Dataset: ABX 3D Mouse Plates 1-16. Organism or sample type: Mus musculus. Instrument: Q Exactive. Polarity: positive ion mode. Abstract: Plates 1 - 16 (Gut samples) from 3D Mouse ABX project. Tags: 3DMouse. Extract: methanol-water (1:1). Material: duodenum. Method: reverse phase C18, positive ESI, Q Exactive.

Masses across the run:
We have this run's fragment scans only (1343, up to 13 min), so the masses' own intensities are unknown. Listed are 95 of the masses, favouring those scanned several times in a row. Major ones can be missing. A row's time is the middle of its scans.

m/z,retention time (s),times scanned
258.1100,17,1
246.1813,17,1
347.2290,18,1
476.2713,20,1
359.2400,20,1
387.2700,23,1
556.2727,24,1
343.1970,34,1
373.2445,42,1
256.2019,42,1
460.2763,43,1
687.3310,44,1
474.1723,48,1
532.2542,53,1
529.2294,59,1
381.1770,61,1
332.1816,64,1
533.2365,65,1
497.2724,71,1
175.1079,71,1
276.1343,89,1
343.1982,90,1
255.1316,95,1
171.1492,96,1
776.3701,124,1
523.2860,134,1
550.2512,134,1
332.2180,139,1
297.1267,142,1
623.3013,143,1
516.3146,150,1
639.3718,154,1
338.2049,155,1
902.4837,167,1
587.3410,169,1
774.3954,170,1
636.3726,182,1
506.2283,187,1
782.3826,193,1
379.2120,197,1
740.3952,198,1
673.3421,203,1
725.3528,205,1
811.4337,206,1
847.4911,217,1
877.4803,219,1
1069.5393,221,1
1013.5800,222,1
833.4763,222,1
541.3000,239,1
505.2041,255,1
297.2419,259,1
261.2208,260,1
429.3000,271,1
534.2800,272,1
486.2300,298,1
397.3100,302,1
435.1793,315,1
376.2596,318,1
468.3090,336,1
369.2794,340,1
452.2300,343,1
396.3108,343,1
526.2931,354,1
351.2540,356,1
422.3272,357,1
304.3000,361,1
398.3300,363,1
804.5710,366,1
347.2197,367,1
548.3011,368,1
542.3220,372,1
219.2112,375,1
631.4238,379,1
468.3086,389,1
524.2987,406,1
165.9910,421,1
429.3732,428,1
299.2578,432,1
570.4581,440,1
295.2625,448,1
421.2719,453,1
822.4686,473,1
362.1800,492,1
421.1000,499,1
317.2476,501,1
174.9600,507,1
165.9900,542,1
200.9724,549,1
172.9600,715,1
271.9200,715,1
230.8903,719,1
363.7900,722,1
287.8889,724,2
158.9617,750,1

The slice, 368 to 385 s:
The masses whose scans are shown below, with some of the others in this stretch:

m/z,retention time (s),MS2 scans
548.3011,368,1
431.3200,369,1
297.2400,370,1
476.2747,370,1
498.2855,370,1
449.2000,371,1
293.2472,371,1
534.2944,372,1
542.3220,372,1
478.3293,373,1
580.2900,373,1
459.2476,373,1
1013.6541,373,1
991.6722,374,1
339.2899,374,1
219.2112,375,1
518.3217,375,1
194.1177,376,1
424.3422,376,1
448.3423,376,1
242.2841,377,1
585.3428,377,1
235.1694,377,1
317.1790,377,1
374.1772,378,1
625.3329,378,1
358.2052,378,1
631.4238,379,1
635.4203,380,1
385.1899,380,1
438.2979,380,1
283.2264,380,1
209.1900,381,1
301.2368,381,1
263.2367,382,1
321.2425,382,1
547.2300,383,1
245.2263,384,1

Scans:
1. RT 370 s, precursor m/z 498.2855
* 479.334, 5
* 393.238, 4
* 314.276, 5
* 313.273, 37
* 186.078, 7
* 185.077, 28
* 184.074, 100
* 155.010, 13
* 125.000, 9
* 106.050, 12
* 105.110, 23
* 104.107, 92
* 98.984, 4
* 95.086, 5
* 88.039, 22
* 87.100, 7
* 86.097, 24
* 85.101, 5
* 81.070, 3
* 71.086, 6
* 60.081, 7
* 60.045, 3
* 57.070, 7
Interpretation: Likely the lipid LPS 16:0 (C22H44NO9P, [M+H]+).
Assigned peaks:
313.273 C19H37O3+
184.074 C5H15NO4P+
155.010 C3H8O5P+
125.000 C2H6O4P+
106.050 C3H8NO3+
104.107 C5H14NO+
98.984 H4O4P+
95.086 C7H11+
88.039 C3H6NO2+
86.097 C5H12N+
85.101 C6H13+
71.086 C5H11+
60.081 C3H10N+
57.070 C4H9+

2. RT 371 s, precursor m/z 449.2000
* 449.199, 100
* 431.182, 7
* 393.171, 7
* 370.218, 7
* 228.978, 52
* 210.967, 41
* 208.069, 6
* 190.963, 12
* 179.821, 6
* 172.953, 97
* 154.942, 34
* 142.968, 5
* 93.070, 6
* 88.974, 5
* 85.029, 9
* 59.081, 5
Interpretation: Small ions: 93.070 C7H9+, 85.029 C4H5O2+. No confident formula. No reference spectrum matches.

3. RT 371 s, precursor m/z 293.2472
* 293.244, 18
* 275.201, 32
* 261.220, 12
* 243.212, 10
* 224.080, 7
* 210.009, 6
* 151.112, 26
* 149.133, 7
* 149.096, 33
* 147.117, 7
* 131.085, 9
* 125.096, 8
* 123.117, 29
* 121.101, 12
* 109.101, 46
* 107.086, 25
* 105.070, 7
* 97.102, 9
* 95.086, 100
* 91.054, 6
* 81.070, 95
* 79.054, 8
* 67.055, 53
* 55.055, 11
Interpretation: Tentatively the lipid FA 18:3 methyl ester (C19H32O2, [M+H]+).
Assigned peaks:
261.220 C18H29O+ (loss of CH4O)
243.212 C18H27+
151.112 C10H15O+
149.133 C11H17+
149.096 C10H13O+
147.117 C11H15+
131.085 C10H11+
125.096 C8H13O+
123.117 C9H15+
121.101 C9H13+
109.101 C8H13+
107.086 C8H11+
105.070 C8H9+
97.102 C7H13+
95.086 C7H11+
91.054 C7H7+
81.070 C6H9+
79.054 C6H7+
67.055 C5H7+
55.055 C4H7+

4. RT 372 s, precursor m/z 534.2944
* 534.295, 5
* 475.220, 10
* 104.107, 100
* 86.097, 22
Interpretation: Likely the lipid LPC 16:0 (C24H50NO7P, [M+K]+).
Assigned peaks:
534.295 C24H50KNO7P+ precursor
104.107 C5H14NO+
86.097 C5H12N+

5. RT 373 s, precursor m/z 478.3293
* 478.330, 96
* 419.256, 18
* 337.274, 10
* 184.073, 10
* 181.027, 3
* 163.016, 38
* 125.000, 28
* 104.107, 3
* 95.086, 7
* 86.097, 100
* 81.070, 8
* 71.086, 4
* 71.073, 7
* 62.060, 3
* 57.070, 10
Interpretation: Likely the lipid LPC 16:0 (C24H50NO7P, [M+H-H2O]+).
Assigned peaks:
478.330 C24H49NO6P+ precursor
419.256 C21H40O6P+ (loss of C3H9N)
337.274 C21H37O3+
184.073 C5H15NO4P+
163.016 C5H8O4P+
125.000 C2H6O4P+
95.086 C7H11+
86.097 C5H12N+
81.070 C6H9+
71.086 C5H11+
57.070 C4H9+

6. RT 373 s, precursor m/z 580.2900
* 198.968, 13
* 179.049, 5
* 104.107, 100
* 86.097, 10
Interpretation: Small ions: 104.107 C5H14NO+, 86.097 C5H12N+. Commonly read as 104.107 (choline), though other structures fit. Tentative formulas, best first: C25H46N3O10S+, score 0.09. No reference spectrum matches.

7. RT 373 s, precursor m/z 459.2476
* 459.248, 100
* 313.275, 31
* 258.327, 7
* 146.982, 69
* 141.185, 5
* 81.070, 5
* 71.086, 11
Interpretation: Best ion formula, uncertain: C21H41NaO7P+.
Possible structures for C21H41O7P [M+Na]+ (probability):
CCCCCCCCCCCCCCCC(=O)OCC(O)COP1(=O)OCCO1 (in silico): 12%
not listed: 88%
Assigned peaks:
459.248 C21H41NaO7P+ precursor
313.275 C19H37O3+
146.982 C2H5NaO4P+
81.070 C6H9+
71.086 C5H11+

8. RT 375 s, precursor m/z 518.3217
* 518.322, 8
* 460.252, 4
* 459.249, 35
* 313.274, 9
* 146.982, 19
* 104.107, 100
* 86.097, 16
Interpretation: Comes out with scan 4, and the two masses fit one molecule, C24H50NO7P, as [M+K]+ there and [M+Na]+ here. LPC 16:0, C24H50NO7P, [M+Na]+ (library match).
Assigned peaks:
518.322 C24H50NNaO7P+ precursor
459.249 C21H41NaO7P+ (loss of C3H9N)
313.274 C19H37O3+
146.982 C2H5NaO4P+
104.107 C5H14NO+
86.097 C5H12N+

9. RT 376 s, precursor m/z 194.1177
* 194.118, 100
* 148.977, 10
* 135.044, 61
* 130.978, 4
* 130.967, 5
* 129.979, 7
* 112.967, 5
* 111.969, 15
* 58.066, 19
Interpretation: Likely formula C11H16NO2 ([M]+, ion C11H16NO2+).
Possible structures for C11H16NO2 [M]+ (probability):
(4-carboxyphenyl)methyl-trimethylazanium, C[N+](C)(C)Cc1ccc(C(=O)O)cc1: 51%
not listed: 49%
Assigned peaks:
194.118 C11H16NO2+ precursor
135.044 C8H7O2+ (loss of C3H9N)
58.066 C3H8N+

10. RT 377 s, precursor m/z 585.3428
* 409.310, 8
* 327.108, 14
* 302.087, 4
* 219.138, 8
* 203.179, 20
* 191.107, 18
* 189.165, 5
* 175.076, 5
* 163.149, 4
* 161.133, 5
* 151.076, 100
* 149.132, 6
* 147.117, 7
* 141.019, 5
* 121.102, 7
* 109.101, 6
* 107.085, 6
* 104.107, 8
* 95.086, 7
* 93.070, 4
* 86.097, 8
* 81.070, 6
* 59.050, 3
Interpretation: Tentative formulas, best first: C34H49O8+, score 0.80. If C34H49O8+: assigned product ions: 409.310 C28H41O2+, 327.108 C15H19O8+, 219.138 C14H19O2+, 203.179 C15H23+, 191.107 C12H15O2+, 189.165 C14H21+, 175.076 C11H11O2+, 163.149 C12H19+, 161.133 C12H17+, 151.076 C9H11O2+, 149.132 C11H17+, 147.117 C11H15+, 141.019 C6H5O4+, 121.102 C9H13+, 109.101 C8H13+, 107.085 C8H11+, 95.086 C7H11+, 81.070 C6H9+. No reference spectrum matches.

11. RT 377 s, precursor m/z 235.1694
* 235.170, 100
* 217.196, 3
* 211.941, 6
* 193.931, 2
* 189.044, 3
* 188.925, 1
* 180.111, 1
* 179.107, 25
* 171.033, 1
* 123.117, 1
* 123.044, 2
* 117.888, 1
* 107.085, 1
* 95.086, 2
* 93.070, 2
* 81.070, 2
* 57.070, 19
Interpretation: [M+H]+ of C15H22O2, probably 3,5-Ditert-butyl-4-hydroxybenzaldehyde, CC(C)(C)c1cc(C=O)cc(C(C)(C)C)c1O.
Possible structures for C15H22O2 [M+H]+ (probability):
3,5-Ditert-butyl-4-hydroxybenzaldehyde, CC(C)(C)c1cc(C=O)cc(C(C)(C)C)c1O: 84%
3,5-Di-tert-butylsalicylaldehyde, CC(C)(C)c1cc(C=O)c(O)c(C(C)(C)C)c1: 6%
not listed: 10%
Assigned peaks:
235.170 C15H23O2+ precursor
179.107 C11H15O2+ (piece *c1cc(C=O)cc(C(C)(C)C)c1O)
123.117 C9H15+
123.044 C7H7O2+
107.085 C8H11+
95.086 C7H11+
93.070 C7H9+
81.070 C6H9+
57.070 C4H9+ (piece *C(C)(C)C)

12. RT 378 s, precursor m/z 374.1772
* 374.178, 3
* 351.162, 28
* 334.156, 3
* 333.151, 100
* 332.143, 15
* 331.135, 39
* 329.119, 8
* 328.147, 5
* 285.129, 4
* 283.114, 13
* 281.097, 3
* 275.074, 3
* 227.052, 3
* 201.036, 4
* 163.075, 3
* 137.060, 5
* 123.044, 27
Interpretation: Likely metal adduct ion.

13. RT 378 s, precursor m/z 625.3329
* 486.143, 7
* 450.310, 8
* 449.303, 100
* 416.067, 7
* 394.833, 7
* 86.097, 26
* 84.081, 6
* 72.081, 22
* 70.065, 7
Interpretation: Losses from the precursor: C6H8O6 to 449.303. Small ions: 86.097 C5H12N+, 84.081 C5H10N+, 72.081 C4H10N+, 70.065 C4H8N+. Commonly read as 86.097 (leucine or isoleucine immonium), though other structures fit. Tentative formulas, best first: C31H49N2O11+, score 0.17. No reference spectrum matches.

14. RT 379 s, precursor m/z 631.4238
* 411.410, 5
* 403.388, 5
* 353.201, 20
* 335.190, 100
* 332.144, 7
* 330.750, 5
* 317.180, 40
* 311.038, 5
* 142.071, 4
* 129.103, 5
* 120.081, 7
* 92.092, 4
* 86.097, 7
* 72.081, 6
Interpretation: Small ions: 120.081 C8H10N+, 86.097 C5H12N+, 72.081 C4H10N+. No confident formula. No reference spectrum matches.

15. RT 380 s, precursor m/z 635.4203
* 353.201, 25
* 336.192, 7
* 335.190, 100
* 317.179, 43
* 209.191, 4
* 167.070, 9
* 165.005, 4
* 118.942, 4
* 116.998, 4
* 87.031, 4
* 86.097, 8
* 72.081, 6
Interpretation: Small ions: 86.097 C5H12N+, 72.081 C4H10N+. No confident formula. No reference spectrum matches.

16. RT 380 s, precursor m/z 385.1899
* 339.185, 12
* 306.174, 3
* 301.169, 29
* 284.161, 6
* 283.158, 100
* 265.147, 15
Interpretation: Best ion formula, uncertain: C18H35KO4P+. Another ion of the same compound would help confirm this.

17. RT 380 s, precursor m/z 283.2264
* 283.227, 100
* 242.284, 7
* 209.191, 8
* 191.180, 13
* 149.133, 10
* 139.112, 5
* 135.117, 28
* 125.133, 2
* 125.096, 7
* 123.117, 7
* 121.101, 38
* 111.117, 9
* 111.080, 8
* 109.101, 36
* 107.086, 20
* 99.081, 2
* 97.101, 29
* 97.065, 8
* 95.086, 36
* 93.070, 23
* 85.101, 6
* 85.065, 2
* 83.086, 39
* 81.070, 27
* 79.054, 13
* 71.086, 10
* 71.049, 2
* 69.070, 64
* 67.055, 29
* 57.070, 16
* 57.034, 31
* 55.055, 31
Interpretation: Ion formula C17H31O3+; adduct and structure open. Class: Glycerolipids.
Assigned peaks:
283.227 C17H31O3+ precursor
209.191 C14H25O+ (loss of C3H6O2)
191.180 C14H23+ (loss of C3H8O3)
149.133 C11H17+
139.112 C9H15O+
135.117 C10H15+
125.096 C8H13O+
123.117 C9H15+
121.101 C9H13+
111.117 C8H15+
111.080 C7H11O+
109.101 C8H13+
107.086 C8H11+
97.101 C7H13+
97.065 C6H9O+
95.086 C7H11+
93.070 C7H9+
85.101 C6H13+
83.086 C6H11+
81.070 C6H9+
79.054 C6H7+
71.086 C5H11+
69.070 C5H9+
67.055 C5H7+
57.070 C4H9+
57.034 C3H5O+
55.055 C4H7+

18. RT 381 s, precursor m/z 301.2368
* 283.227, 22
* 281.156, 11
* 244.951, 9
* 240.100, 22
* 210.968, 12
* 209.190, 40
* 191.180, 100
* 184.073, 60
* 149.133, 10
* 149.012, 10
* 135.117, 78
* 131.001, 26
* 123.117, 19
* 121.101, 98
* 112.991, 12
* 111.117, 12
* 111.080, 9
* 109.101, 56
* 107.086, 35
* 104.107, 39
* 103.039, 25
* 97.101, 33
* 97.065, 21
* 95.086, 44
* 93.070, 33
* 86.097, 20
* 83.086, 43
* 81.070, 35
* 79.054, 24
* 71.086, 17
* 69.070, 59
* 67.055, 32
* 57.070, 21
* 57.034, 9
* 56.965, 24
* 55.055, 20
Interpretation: Losses from the precursor: H2O to 283.227. Small ions: 123.117 C9H15+, 111.117 C8H15+, 109.101 C8H13+, 103.039 C4H7O3+, 97.101 C7H13+, 97.065 C6H9O+, 95.086 C7H11+, 93.070 C7H9+, 86.097 C5H12N+, 83.086 C6H11+, 81.070 C6H9+, 79.054 C6H7+, 71.086 C5H11+, 69.070 C5H9+, 67.055 C5H7+, 57.070 C4H9+, 57.034 C3H5O+, 55.055 C4H7+. No confident formula. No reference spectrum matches.

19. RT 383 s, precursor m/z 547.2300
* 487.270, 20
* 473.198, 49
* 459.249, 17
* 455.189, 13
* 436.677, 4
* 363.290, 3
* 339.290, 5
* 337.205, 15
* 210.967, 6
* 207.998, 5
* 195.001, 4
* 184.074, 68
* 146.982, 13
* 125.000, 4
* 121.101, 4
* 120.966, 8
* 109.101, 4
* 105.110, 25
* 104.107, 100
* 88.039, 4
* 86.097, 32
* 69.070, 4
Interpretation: Small ions: 104.107 C5H14NO+, 86.097 C5H12N+. Commonly read as 104.107 (choline), though other structures fit. No confident formula. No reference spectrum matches.

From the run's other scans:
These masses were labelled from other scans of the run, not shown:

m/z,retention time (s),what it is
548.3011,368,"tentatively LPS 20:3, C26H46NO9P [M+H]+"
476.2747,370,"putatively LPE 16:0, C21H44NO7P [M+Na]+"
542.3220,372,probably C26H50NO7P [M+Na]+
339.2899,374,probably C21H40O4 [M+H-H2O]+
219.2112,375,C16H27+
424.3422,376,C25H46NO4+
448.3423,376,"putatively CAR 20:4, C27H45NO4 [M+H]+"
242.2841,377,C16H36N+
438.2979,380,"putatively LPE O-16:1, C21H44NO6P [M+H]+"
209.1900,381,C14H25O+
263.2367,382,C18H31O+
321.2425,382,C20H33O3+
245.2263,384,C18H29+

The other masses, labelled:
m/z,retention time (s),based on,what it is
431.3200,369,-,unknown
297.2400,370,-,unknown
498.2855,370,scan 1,"likely LPS 16:0, C22H44NO9P [M+H]+"
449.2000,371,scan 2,unknown
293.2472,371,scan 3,"tentatively FA 18:3 methyl ester, C19H32O2 [M+H]+"
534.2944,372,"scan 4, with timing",probably [M+K]+ of the molecule that gives 518.3217 (putatively LPC 16:0)
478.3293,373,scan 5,"likely LPC 16:0, C24H50NO7P [M+H-H2O]+"
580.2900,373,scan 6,unknown
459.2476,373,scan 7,tentatively C21H41NaO7P+
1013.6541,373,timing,probably [2M+Na]+ of the molecule that gives 518.3217 (putatively LPC 16:0)
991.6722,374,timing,probably [2M+H]+ of the molecule that gives 518.3217 (putatively LPC 16:0)
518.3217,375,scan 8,"putatively LPC 16:0, C24H50NO7P [M+Na]+"
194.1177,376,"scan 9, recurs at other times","probably C11H16NO2 [M]+ (perhaps background, or a peak's tail)"
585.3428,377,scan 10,unknown
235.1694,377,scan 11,"likely 3,5-Ditert-butyl-4-hydroxybenzaldehyde, C15H22O2 [M+H]+, usually a lab contaminant"
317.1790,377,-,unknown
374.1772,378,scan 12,probably a metal adduct ion
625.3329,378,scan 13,unknown
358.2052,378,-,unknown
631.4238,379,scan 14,unknown
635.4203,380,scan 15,unknown
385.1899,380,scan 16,tentatively C18H35KO4P+
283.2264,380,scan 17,C17H31O3+
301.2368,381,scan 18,unknown
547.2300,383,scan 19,unknown

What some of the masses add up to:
- At 375 s, 4 masses probably come from one molecule, putatively LPC 16:0 (C24H50NO7P): 518.3217 [M+Na]+, 534.2944 [M+K]+, 991.6722 [2M+H]+ and 1013.6541 [2M+Na]+.